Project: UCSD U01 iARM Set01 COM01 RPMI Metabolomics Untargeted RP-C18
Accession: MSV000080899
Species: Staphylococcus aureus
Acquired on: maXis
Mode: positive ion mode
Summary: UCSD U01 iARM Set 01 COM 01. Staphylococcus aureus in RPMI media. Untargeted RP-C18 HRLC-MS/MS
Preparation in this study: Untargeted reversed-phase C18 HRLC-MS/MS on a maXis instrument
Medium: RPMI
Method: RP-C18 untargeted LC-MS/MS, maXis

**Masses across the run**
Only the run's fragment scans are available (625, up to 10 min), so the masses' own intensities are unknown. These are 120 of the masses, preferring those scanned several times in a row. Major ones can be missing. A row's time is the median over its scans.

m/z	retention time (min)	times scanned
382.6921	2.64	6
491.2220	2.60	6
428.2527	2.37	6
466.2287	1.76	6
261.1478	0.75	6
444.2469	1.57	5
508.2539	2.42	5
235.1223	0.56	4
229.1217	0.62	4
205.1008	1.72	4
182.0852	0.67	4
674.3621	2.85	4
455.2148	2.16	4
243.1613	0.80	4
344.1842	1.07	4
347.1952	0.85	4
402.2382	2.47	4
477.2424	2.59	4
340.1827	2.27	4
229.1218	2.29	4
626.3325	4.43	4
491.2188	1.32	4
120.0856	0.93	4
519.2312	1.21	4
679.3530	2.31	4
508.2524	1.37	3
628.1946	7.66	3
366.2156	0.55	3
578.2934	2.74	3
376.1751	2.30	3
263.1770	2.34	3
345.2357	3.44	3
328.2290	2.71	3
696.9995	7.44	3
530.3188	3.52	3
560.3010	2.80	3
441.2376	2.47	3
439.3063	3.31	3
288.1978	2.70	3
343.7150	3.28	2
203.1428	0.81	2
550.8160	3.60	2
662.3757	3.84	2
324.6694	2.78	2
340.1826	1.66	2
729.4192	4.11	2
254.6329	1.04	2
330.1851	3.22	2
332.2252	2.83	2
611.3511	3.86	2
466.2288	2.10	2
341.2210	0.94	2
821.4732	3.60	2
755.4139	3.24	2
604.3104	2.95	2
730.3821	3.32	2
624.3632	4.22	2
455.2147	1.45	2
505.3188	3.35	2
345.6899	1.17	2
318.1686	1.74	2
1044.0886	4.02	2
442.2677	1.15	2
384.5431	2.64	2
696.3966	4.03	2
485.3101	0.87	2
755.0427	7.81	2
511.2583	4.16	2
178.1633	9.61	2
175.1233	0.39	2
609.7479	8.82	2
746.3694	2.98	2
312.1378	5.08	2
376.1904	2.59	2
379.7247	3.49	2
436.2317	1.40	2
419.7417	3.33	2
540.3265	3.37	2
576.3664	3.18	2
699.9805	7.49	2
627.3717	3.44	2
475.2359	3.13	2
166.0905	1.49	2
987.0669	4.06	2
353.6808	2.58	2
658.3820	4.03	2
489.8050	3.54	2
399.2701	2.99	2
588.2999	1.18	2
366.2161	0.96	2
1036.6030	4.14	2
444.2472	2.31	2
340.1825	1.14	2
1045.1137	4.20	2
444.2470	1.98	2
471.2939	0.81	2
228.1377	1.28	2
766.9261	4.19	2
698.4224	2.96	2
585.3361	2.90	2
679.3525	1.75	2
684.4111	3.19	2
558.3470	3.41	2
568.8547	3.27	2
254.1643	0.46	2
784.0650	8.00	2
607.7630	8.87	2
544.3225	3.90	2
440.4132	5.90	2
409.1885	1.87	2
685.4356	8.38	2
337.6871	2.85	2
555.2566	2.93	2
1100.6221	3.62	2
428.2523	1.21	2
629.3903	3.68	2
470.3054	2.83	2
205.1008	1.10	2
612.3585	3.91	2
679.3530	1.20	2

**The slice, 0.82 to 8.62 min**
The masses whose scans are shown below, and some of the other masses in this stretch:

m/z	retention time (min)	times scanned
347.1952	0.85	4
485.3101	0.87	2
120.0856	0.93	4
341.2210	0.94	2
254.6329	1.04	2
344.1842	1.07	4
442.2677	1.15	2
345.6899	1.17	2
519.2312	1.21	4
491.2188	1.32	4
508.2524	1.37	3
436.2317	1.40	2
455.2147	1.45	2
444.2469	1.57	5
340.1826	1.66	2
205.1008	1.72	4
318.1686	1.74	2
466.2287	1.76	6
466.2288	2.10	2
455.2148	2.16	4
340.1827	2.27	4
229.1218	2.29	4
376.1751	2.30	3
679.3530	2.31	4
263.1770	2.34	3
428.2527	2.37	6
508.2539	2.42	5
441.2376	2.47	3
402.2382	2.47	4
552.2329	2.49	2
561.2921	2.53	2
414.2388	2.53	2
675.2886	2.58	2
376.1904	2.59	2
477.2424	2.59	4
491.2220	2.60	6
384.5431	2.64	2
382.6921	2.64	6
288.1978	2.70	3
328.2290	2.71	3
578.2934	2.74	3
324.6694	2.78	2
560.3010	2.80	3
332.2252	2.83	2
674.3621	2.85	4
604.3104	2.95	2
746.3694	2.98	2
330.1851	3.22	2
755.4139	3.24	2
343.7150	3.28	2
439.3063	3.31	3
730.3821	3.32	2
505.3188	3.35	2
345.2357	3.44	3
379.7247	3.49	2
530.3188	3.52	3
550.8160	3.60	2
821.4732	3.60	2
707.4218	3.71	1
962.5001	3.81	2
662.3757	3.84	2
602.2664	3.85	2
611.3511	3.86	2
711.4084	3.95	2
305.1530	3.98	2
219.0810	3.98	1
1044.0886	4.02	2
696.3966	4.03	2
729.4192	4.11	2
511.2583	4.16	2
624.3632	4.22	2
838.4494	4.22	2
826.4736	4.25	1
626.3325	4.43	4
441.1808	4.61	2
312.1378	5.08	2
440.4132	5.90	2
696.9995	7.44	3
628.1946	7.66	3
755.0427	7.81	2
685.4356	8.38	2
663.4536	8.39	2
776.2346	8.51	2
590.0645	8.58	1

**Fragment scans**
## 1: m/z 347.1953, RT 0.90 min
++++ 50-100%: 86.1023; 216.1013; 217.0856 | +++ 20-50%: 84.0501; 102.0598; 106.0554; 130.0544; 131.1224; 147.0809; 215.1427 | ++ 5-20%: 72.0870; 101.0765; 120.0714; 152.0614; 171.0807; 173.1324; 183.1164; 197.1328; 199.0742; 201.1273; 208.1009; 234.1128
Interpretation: Likely formula C14H26N4O6 ([M+H]+, ion C14H27N4O6+). Much of the strong signal is not assigned to this ion.

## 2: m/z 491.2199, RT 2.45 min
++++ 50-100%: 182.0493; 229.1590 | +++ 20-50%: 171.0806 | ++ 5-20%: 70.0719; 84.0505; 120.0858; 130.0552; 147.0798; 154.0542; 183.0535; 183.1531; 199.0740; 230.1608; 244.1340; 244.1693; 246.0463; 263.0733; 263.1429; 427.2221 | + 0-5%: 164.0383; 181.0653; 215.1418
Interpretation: Likely formula C20H34N4O8S ([M+H]+, ion C20H35N4O8S+). A better scan would help confirm this. Estimated probability 0.80.
Peaks:
m/z 244.1693 C16H22NO+
m/z 244.1340 C15H18NO2+
m/z 229.1590 C16H21O+
m/z 182.0493 C5H12NO4S+
m/z 171.0806 C12H11O+
m/z 164.0383 C5H10NO3S+
m/z 154.0542 C4H12NO3S+
m/z 147.0798 C10H11O+
m/z 120.0858 C5H14NS+

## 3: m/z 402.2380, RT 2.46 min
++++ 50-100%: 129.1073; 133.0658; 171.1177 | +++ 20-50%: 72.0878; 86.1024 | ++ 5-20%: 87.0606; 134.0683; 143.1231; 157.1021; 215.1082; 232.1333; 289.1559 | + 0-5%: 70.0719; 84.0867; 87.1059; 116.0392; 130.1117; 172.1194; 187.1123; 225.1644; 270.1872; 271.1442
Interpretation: Best ion formula, uncertain: C17H32N5O6+. This spectrum alone may not be enough to confirm it. Estimated probability 0.80.
Peaks:
m/z 289.1559 C16H21N2O3+
m/z 232.1333 C14H18NO2+
m/z 215.1082 C14H15O2+
m/z 171.1177 C13H15+
m/z 157.1021 C12H13+
m/z 133.0658 C9H9O+

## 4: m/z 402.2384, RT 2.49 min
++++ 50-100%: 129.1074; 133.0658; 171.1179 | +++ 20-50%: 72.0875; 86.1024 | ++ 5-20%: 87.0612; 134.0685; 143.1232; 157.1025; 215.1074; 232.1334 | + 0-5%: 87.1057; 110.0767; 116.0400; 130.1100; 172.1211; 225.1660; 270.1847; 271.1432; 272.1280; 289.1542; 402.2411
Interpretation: Best ion formula, uncertain: C17H32N5O6+. This spectrum alone may not be enough to confirm it. Estimated probability 0.80.
Peaks:
m/z 289.1542 C16H21N2O3+
m/z 232.1334 C14H18NO2+
m/z 215.1074 C14H15O2+
m/z 171.1179 C13H15+
m/z 157.1025 C12H13+
m/z 133.0658 C9H9O+

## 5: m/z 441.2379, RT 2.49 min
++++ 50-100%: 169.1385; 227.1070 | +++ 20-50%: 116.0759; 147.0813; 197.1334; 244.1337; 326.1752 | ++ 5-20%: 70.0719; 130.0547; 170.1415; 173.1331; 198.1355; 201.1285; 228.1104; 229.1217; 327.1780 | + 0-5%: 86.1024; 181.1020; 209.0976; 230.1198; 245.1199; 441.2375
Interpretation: Best ion formula, uncertain: C20H33N4O7+. This spectrum alone may not be enough to confirm it. Estimated probability 0.62.
Peaks:
m/z 441.2375 C20H33N4O7+ (precursor)
m/z 244.1337 C15H18NO2+
m/z 229.1217 C15H17O2+
m/z 227.1070 C15H15O2+
m/z 201.1285 C14H17O+
m/z 197.1334 C15H17+
m/z 181.1020 C14H13+
m/z 173.1331 C13H17+
m/z 147.0813 C10H11O+

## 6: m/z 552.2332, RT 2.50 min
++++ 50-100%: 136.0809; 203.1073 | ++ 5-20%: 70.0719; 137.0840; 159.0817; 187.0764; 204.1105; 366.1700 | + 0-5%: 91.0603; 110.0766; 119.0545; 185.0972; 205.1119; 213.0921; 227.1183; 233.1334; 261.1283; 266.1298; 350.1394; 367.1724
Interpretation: Likely formula C24H33N5O10 ([M+H]+, ion C24H34N5O10+). Estimated probability 0.90. Likely class: Polypeptides. A better scan would help confirm this.
Chance of each structure for C24H33N5O10 [M+H]+:
0.44 CC(NC(=O)C(N)CC(=O)O)C(=O)NC(Cc1ccc(O)cc1)C(=O)N1CCCC1C(=O)NC(CO)C(=O)O
0.56 other
Peaks:
m/z 203.1073 C13H15O2+
m/z 187.0764 C12H11O2+
m/z 159.0817 C11H11O+

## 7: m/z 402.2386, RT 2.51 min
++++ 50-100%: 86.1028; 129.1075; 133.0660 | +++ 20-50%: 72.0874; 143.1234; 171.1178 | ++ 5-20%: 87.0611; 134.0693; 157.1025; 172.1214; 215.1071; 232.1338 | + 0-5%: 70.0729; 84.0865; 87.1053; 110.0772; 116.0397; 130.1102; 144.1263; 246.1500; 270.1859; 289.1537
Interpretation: Best ion formula, uncertain: C17H32N5O6+. This spectrum alone may not be enough to confirm it. Estimated probability 0.76.
Peaks:
m/z 232.1338 C14H18NO2+
m/z 215.1071 C14H15O2+
m/z 171.1178 C13H15+
m/z 157.1025 C12H13+
m/z 133.0660 C9H9O+

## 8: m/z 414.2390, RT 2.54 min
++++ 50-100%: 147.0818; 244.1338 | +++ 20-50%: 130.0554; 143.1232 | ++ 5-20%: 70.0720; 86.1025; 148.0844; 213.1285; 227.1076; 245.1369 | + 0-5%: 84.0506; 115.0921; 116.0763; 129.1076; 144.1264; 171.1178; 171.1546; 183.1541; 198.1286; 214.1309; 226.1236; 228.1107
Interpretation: Likely formula C18H31N5O6 ([M+H]+, ion C18H32N5O6+). A better scan would help confirm this. Estimated probability 0.76.
Chance of each structure for C18H31N5O6 [M+H]+:
0.08 CCC(C)C(NC(=O)CN)C(=O)N1CCCC1C(=O)NC(CCC(N)=O)C(=O)O (in silico)
0.04 CC(C)CC(NC(=O)CN)C(=O)N1CCCC1C(=O)NC(CCC(N)=O)C(=O)O (in silico)
0.88 other
Peaks:
m/z 244.1338 C15H18NO2+
m/z 227.1076 C15H15O2+
m/z 213.1285 C15H17O+
m/z 147.0818 C10H11O+

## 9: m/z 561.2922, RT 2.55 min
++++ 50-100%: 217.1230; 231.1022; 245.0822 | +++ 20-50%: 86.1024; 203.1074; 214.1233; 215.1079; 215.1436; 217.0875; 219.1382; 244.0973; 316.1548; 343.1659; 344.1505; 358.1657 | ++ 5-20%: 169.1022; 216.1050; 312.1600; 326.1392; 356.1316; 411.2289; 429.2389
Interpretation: Best ion formula, uncertain: C23H41N6O10+. A better scan would help confirm this. Estimated probability 0.55.
Peaks:
m/z 358.1657 C20H24NO5+
m/z 244.0973 C14H14NO3+
m/z 231.1022 C14H15O3+
m/z 219.1382 C14H19O2+
m/z 217.1230 C14H17O2+
m/z 215.1436 C15H19O+
m/z 214.1233 C14H16NO+
m/z 203.1074 C13H15O2+
m/z 169.1022 C13H13+

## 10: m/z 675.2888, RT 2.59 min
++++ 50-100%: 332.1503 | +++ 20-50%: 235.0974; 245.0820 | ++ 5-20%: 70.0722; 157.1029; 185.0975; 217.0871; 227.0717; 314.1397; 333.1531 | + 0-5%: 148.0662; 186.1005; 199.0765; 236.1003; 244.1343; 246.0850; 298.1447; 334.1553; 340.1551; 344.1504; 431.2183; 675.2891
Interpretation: Likely formula C27H42N6O14 ([M+H]+, ion C27H43N6O14+). Estimated probability 0.91. Likely class: Polypeptides. A better scan would help confirm this.
Peaks:
m/z 675.2891 C27H43N6O14+ (precursor)
m/z 185.0975 C13H13O+
m/z 157.1029 C12H13+

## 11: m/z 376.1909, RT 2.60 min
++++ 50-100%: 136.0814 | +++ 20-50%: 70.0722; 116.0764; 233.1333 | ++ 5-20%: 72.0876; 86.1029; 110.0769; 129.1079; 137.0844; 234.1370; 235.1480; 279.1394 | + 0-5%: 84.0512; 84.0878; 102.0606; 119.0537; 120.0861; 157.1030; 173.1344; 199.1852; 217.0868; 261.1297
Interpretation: Composition C19H26N3O5+; not identified further. Much of the strong signal is not assigned to this ion.

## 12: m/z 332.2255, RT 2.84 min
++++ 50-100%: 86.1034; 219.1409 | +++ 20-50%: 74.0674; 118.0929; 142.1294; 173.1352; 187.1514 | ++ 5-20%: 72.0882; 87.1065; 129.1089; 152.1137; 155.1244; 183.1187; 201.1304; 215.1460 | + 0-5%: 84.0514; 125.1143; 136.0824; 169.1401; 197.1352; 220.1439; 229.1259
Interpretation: Best ion formula, uncertain: C20H30NO3+. This spectrum alone may not be enough to confirm it. Much of the strong signal is not assigned to this ion.

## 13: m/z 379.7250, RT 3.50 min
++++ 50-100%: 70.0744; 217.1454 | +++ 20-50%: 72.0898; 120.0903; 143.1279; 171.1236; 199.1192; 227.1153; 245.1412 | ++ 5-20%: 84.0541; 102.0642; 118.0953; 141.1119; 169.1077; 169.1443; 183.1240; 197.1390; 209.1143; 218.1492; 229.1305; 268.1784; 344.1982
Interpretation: No formula scored well. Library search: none.

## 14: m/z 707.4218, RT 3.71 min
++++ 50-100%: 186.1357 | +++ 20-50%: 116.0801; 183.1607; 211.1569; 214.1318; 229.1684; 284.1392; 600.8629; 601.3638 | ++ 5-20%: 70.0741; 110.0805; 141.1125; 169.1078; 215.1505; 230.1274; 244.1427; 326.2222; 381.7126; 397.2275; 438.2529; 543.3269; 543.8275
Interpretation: No formula scored well. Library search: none.

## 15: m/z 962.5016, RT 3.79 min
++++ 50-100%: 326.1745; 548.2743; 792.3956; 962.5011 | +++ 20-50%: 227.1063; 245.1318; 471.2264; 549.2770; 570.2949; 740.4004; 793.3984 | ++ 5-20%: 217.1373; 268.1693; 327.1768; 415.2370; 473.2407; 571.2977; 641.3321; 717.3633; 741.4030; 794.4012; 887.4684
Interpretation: Likely formula C48H67N9O12 ([M+H]+, ion C48H68N9O12+). Estimated probability 0.85. Likely class: Carboxylic acids and derivatives.
Chance of each structure for C48H67N9O12 [M+H]+:
0.14 CC(NC(=O)C(N)C(C)C)C(=O)N1CCCC1C(=O)NC(Cc1ccccc1)C(=O)N1CCCC1C(=O)NC(CCC(=O)O)C(=O)NC(C(=O)NC(Cc1ccccc1)C(=O)NCC(=O)O)C(C)C (in silico)
0.86 other
Peaks:
m/z 962.5011 C48H68N9O12+ (precursor)
m/z 887.4684 C46H63N8O10+ (loss of C2H5NO2)
m/z 268.1693 C18H22NO+

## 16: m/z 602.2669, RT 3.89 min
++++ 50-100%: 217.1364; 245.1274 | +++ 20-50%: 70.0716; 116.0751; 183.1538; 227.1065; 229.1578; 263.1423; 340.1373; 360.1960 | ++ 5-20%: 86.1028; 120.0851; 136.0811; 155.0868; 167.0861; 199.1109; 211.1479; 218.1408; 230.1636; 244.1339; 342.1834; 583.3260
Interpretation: Likely formula C29H39N5O7S ([M+H]+, ion C29H40N5O7S+). A better scan would help confirm this. Estimated probability 0.88.
Chance of each structure for C29H39N5O7S [M+H]+:
0.12 CSCCC(NC(=O)C1CCC(=O)N1)C(=O)N1CCCC1C(=O)NC(Cc1ccccc1)C(=O)N1CCCC1C(=O)O (in silico)
0.88 other
Peaks:
m/z 244.1339 C15H18NO2+
m/z 229.1578 C16H21O+
m/z 217.1364 C10H21N2OS+
m/z 211.1479 C16H19+
m/z 199.1109 C14H15O+
m/z 155.0868 C12H11+
m/z 120.0851 C5H14NS+

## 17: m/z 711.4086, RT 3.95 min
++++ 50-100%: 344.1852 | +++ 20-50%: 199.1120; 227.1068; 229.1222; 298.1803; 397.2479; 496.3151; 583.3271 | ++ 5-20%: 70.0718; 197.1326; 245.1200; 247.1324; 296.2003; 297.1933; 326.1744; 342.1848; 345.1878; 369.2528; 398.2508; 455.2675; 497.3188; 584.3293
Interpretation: Candidate ion formulas, none certain: C41H59O10+, score 0.11. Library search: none.

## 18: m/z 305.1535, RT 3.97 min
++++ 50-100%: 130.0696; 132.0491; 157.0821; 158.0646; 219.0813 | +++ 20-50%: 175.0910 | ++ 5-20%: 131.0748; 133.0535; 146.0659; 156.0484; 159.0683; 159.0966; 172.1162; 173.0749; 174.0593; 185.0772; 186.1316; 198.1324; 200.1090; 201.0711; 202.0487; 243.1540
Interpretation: Candidate ion formulas, none certain: C13H25N2O4S+, score 0.29. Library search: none.

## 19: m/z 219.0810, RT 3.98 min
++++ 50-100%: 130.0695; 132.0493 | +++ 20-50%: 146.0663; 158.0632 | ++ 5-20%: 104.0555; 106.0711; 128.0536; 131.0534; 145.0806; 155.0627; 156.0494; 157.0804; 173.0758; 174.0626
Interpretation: Precursor loses CH2O2 to 173.0758, C2H2O3 to 145.0806. Candidate ion formulas, none certain: C8H15N2O3S+, score 0.83. If right, neutral C8H14N2O3S, [M+H]+. Assuming C8H15N2O3S+: assigned ions: 173.0758 C7H13N2OS+, 158.0632 C7H12NOS+, 157.0804 C7H13N2S+, 156.0494 C7H10NOS+, 155.0627 C7H11N2S+, 145.0806 C6H13N2S+, 132.0493 C5H10NOS+, 131.0534 C6H11OS+, 130.0695 C6H12NS+, 128.0536 C6H10NS+. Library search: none.

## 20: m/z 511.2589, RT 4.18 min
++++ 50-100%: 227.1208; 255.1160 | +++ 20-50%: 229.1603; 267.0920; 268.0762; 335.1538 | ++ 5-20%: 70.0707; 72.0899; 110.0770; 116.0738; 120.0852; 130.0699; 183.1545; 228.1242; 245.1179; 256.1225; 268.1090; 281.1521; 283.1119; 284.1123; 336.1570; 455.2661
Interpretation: Likely formula C27H34N4O6 ([M+H]+, ion C27H35N4O6+). A better scan would help confirm this. Estimated probability 0.90.
Peaks:
m/z 455.2661 C25H35N4O4+ (loss of C2O2)
m/z 268.1090 C15H14N3O2+
m/z 268.0762 C19H10NO+
m/z 267.0920 C19H11N2+
m/z 255.1160 C20H15+
m/z 245.1179 C15H17O3+
m/z 229.1603 C16H21O+

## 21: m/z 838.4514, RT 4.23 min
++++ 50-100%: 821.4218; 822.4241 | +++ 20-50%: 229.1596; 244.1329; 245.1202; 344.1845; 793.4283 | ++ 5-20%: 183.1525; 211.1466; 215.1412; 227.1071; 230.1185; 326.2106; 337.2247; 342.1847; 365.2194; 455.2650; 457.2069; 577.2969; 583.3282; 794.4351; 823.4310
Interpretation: Precursor loses NH3 to 821.4218, CH3NO to 793.4283. No formula scored well. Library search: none.

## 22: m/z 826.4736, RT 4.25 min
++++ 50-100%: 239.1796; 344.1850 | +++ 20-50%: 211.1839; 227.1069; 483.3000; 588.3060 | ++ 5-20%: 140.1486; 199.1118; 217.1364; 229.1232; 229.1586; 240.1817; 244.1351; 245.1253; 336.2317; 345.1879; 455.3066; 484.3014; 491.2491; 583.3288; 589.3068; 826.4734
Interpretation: Likely formula C42H63N7O10 ([M+H]+, ion C42H64N7O10+). Estimated probability 0.81. Likely class: Carboxylic acids and derivatives.
Peaks:
m/z 826.4734 C42H64N7O10+ (precursor)
m/z 245.1253 C9H17N4O4+
m/z 239.1796 C18H23+
m/z 229.1586 C16H21O+
m/z 229.1232 C15H17O2+
m/z 227.1069 C15H15O2+
m/z 199.1118 C14H15O+

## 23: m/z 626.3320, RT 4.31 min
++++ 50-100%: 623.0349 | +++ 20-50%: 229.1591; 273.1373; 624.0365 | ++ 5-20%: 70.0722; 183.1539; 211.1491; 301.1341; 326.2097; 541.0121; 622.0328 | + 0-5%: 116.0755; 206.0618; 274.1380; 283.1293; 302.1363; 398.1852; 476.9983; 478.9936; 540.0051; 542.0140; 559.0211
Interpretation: Likely formula C31H43N7O7 ([M+H]+, ion C31H44N7O7+). Much of the strong signal is not assigned to this ion.

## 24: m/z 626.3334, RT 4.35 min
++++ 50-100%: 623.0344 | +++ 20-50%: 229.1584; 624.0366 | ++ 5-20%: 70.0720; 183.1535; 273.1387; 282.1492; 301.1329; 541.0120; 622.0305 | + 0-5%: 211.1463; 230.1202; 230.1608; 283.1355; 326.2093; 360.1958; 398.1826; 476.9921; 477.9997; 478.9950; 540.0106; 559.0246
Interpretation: Composition C31H44N7O7+; not identified further. A better scan would help confirm this. Much of the strong signal is not assigned to this ion.

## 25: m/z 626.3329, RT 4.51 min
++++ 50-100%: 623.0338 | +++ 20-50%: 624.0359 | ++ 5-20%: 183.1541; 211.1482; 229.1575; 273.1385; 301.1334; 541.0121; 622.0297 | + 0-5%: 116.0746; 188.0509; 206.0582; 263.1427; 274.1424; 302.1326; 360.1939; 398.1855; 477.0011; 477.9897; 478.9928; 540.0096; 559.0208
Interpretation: Likely formula C31H43N7O7 ([M+H]+, ion C31H44N7O7+). Much of the strong signal is not assigned to this ion.

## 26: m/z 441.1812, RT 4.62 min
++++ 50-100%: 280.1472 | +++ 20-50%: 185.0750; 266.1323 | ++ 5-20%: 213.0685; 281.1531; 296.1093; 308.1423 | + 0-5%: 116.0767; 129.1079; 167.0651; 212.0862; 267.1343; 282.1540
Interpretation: Likely formula C22H24N4O6 ([M+H]+, ion C22H25N4O6+). Estimated probability 0.92. Likely class: Carboxylic acids and derivatives. A better scan would help confirm this.
Chance of each structure for C22H24N4O6 [M+H]+:
0.19 CC(C)C(NC(=O)c1cc2c(cn1)[nH]c1ccccc12)C(=O)NC(CCC(=O)O)C(=O)O (in silico)
0.81 other
Peaks:
m/z 308.1423 C18H18N3O2+
m/z 296.1093 C21H14NO+
m/z 280.1472 C17H18N3O+
m/z 213.0685 C17H9+
m/z 167.0651 C4H11N2O5+

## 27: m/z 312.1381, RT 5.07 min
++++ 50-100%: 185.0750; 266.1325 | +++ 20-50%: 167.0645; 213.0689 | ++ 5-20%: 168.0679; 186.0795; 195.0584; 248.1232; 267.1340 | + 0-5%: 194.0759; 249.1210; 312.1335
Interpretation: Best ion formula, uncertain: C17H18N3O3+. A better scan would help confirm this. Much of the strong signal is not assigned to this ion.

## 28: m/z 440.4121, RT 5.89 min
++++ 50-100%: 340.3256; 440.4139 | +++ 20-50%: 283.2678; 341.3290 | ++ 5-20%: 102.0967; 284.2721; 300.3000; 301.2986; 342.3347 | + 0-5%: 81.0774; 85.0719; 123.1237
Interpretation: Composition C27H54NO3+; not identified further. A better scan would help confirm this. Much of the strong signal is not assigned to this ion.

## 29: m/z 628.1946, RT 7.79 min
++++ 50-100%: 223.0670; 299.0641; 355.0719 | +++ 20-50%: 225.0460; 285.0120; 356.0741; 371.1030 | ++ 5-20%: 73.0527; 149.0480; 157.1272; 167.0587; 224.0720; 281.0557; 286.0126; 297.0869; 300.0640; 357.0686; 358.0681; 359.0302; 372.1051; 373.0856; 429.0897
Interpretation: Reads as siloxane background ion. Estimated probability 0.95.

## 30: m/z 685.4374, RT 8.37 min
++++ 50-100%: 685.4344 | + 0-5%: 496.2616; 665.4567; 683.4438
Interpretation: Best ion formula, uncertain: C42H63NaO4P+. This ion alone may not settle the call.

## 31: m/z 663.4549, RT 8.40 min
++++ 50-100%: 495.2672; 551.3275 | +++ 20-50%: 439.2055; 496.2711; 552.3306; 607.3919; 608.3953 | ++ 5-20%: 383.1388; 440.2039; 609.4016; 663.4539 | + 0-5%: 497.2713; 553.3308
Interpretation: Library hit: Tris(2,4-di-tert-butylphenyl)phosphate; C42H63O4P; [M+H]+; CC(C)(C)c1ccc(OP(=O)(Oc2ccc(C(C)(C)C)cc2C(C)(C)C)Oc2ccc(C(C)(C)C)cc2C(C)(C)C)c(C(C)(C)C)c1. Belongs to Organic acids and derivatives > Organic phosphoric acids and derivatives.
Peaks:
m/z 663.4539 C42H64O4P+ (precursor)
m/z 607.3919 C38H56O4P+ (loss of C4H8)
m/z 551.3275 C34H48O4P+
m/z 495.2672 C30H40O4P+
m/z 439.2055 C26H32O4P+
m/z 383.1388 C22H24O4P+

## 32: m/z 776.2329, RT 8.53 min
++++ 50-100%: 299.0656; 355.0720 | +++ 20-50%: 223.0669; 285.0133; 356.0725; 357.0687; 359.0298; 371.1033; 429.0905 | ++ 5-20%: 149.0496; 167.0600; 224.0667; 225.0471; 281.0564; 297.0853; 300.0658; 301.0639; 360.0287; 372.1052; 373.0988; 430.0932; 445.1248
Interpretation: Reads as siloxane background ion. Estimated probability 0.95.

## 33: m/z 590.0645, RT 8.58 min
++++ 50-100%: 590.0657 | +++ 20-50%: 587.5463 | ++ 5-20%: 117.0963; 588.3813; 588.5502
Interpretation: Reads as inorganic or metal-containing ion. Estimated probability 0.80.

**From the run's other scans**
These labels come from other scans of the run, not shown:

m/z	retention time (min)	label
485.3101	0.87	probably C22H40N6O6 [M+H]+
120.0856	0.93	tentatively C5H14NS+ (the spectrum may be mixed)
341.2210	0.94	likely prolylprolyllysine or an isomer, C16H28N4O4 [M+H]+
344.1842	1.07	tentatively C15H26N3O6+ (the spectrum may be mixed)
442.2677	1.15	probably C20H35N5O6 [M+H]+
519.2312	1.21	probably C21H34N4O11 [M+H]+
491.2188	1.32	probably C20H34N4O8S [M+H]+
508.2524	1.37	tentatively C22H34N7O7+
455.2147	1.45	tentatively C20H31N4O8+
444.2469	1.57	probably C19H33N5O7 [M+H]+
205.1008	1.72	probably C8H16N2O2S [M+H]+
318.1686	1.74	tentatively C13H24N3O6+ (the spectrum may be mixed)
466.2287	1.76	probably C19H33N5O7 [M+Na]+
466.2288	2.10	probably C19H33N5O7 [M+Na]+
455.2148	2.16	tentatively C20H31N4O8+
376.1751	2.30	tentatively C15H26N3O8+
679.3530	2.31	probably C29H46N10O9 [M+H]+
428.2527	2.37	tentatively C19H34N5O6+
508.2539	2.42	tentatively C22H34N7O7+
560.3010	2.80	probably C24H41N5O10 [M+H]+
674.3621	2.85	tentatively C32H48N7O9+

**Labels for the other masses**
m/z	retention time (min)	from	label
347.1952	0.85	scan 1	probably C14H26N4O6 [M+H]+ (the spectrum may be mixed)
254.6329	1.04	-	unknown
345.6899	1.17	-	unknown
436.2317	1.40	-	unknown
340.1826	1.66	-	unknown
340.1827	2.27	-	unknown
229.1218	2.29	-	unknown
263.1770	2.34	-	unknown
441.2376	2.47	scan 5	tentatively C20H33N4O7+
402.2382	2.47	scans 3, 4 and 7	tentatively C17H32N5O6+
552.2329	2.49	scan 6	probably C24H33N5O10 [M+H]+
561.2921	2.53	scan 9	tentatively C23H41N6O10+
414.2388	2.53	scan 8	probably C18H31N5O6 [M+H]+
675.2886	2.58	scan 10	probably C27H42N6O14 [M+H]+
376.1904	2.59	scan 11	probably C19H26N3O5+ (the spectrum may be mixed)
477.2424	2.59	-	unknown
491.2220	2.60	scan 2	probably C20H34N4O8S [M+H]+
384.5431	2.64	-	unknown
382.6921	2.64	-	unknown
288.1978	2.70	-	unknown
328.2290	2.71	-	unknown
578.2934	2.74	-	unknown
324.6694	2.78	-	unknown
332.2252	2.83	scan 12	tentatively C20H30NO3+ (the spectrum may be mixed)
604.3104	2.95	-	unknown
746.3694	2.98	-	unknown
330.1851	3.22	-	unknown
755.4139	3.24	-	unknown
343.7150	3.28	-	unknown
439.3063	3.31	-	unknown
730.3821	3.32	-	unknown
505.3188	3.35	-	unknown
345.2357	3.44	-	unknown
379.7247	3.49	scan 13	unknown
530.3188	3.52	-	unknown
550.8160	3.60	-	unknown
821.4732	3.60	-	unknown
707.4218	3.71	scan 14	unknown
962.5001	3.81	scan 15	probably C48H67N9O12 [M+H]+
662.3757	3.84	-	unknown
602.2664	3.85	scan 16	probably C29H39N5O7S [M+H]+
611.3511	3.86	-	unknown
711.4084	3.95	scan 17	unknown
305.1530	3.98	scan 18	unknown
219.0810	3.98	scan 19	unknown
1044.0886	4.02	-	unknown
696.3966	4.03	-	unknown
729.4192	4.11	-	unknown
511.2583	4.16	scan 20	probably C27H34N4O6 [M+H]+
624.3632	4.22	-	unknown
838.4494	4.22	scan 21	unknown
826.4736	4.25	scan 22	probably C42H63N7O10 [M+H]+
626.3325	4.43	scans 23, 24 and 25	probably C31H43N7O7 [M+H]+ (the spectrum may be mixed)
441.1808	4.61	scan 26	probably C22H24N4O6 [M+H]+
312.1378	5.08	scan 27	tentatively C17H18N3O3+ (the spectrum may be mixed)
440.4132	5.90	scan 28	probably C27H54NO3+ (the spectrum may be mixed)
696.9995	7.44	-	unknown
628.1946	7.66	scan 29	probably a siloxane background ion
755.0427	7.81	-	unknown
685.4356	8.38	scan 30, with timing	probably [M+Na]+ of the molecule that gives 663.4536 (putatively Tris(2,4-di-tert-butylphenyl)phosphate), usually a lab contaminant
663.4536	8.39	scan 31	putatively Tris(2,4-di-tert-butylphenyl)phosphate, C42H63O4P [M+H]+, usually a lab contaminant
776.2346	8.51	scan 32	probably a siloxane background ion
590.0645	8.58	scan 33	probably an inorganic or metal-containing ion

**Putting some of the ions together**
- At 8.39 min, 2 masses probably come from one molecule, putatively Tris(2,4-di-tert-butylphenyl)phosphate (C42H63O4P), usually a lab contaminant: 663.4536 [M+H]+ and 685.4356 [M+Na]+.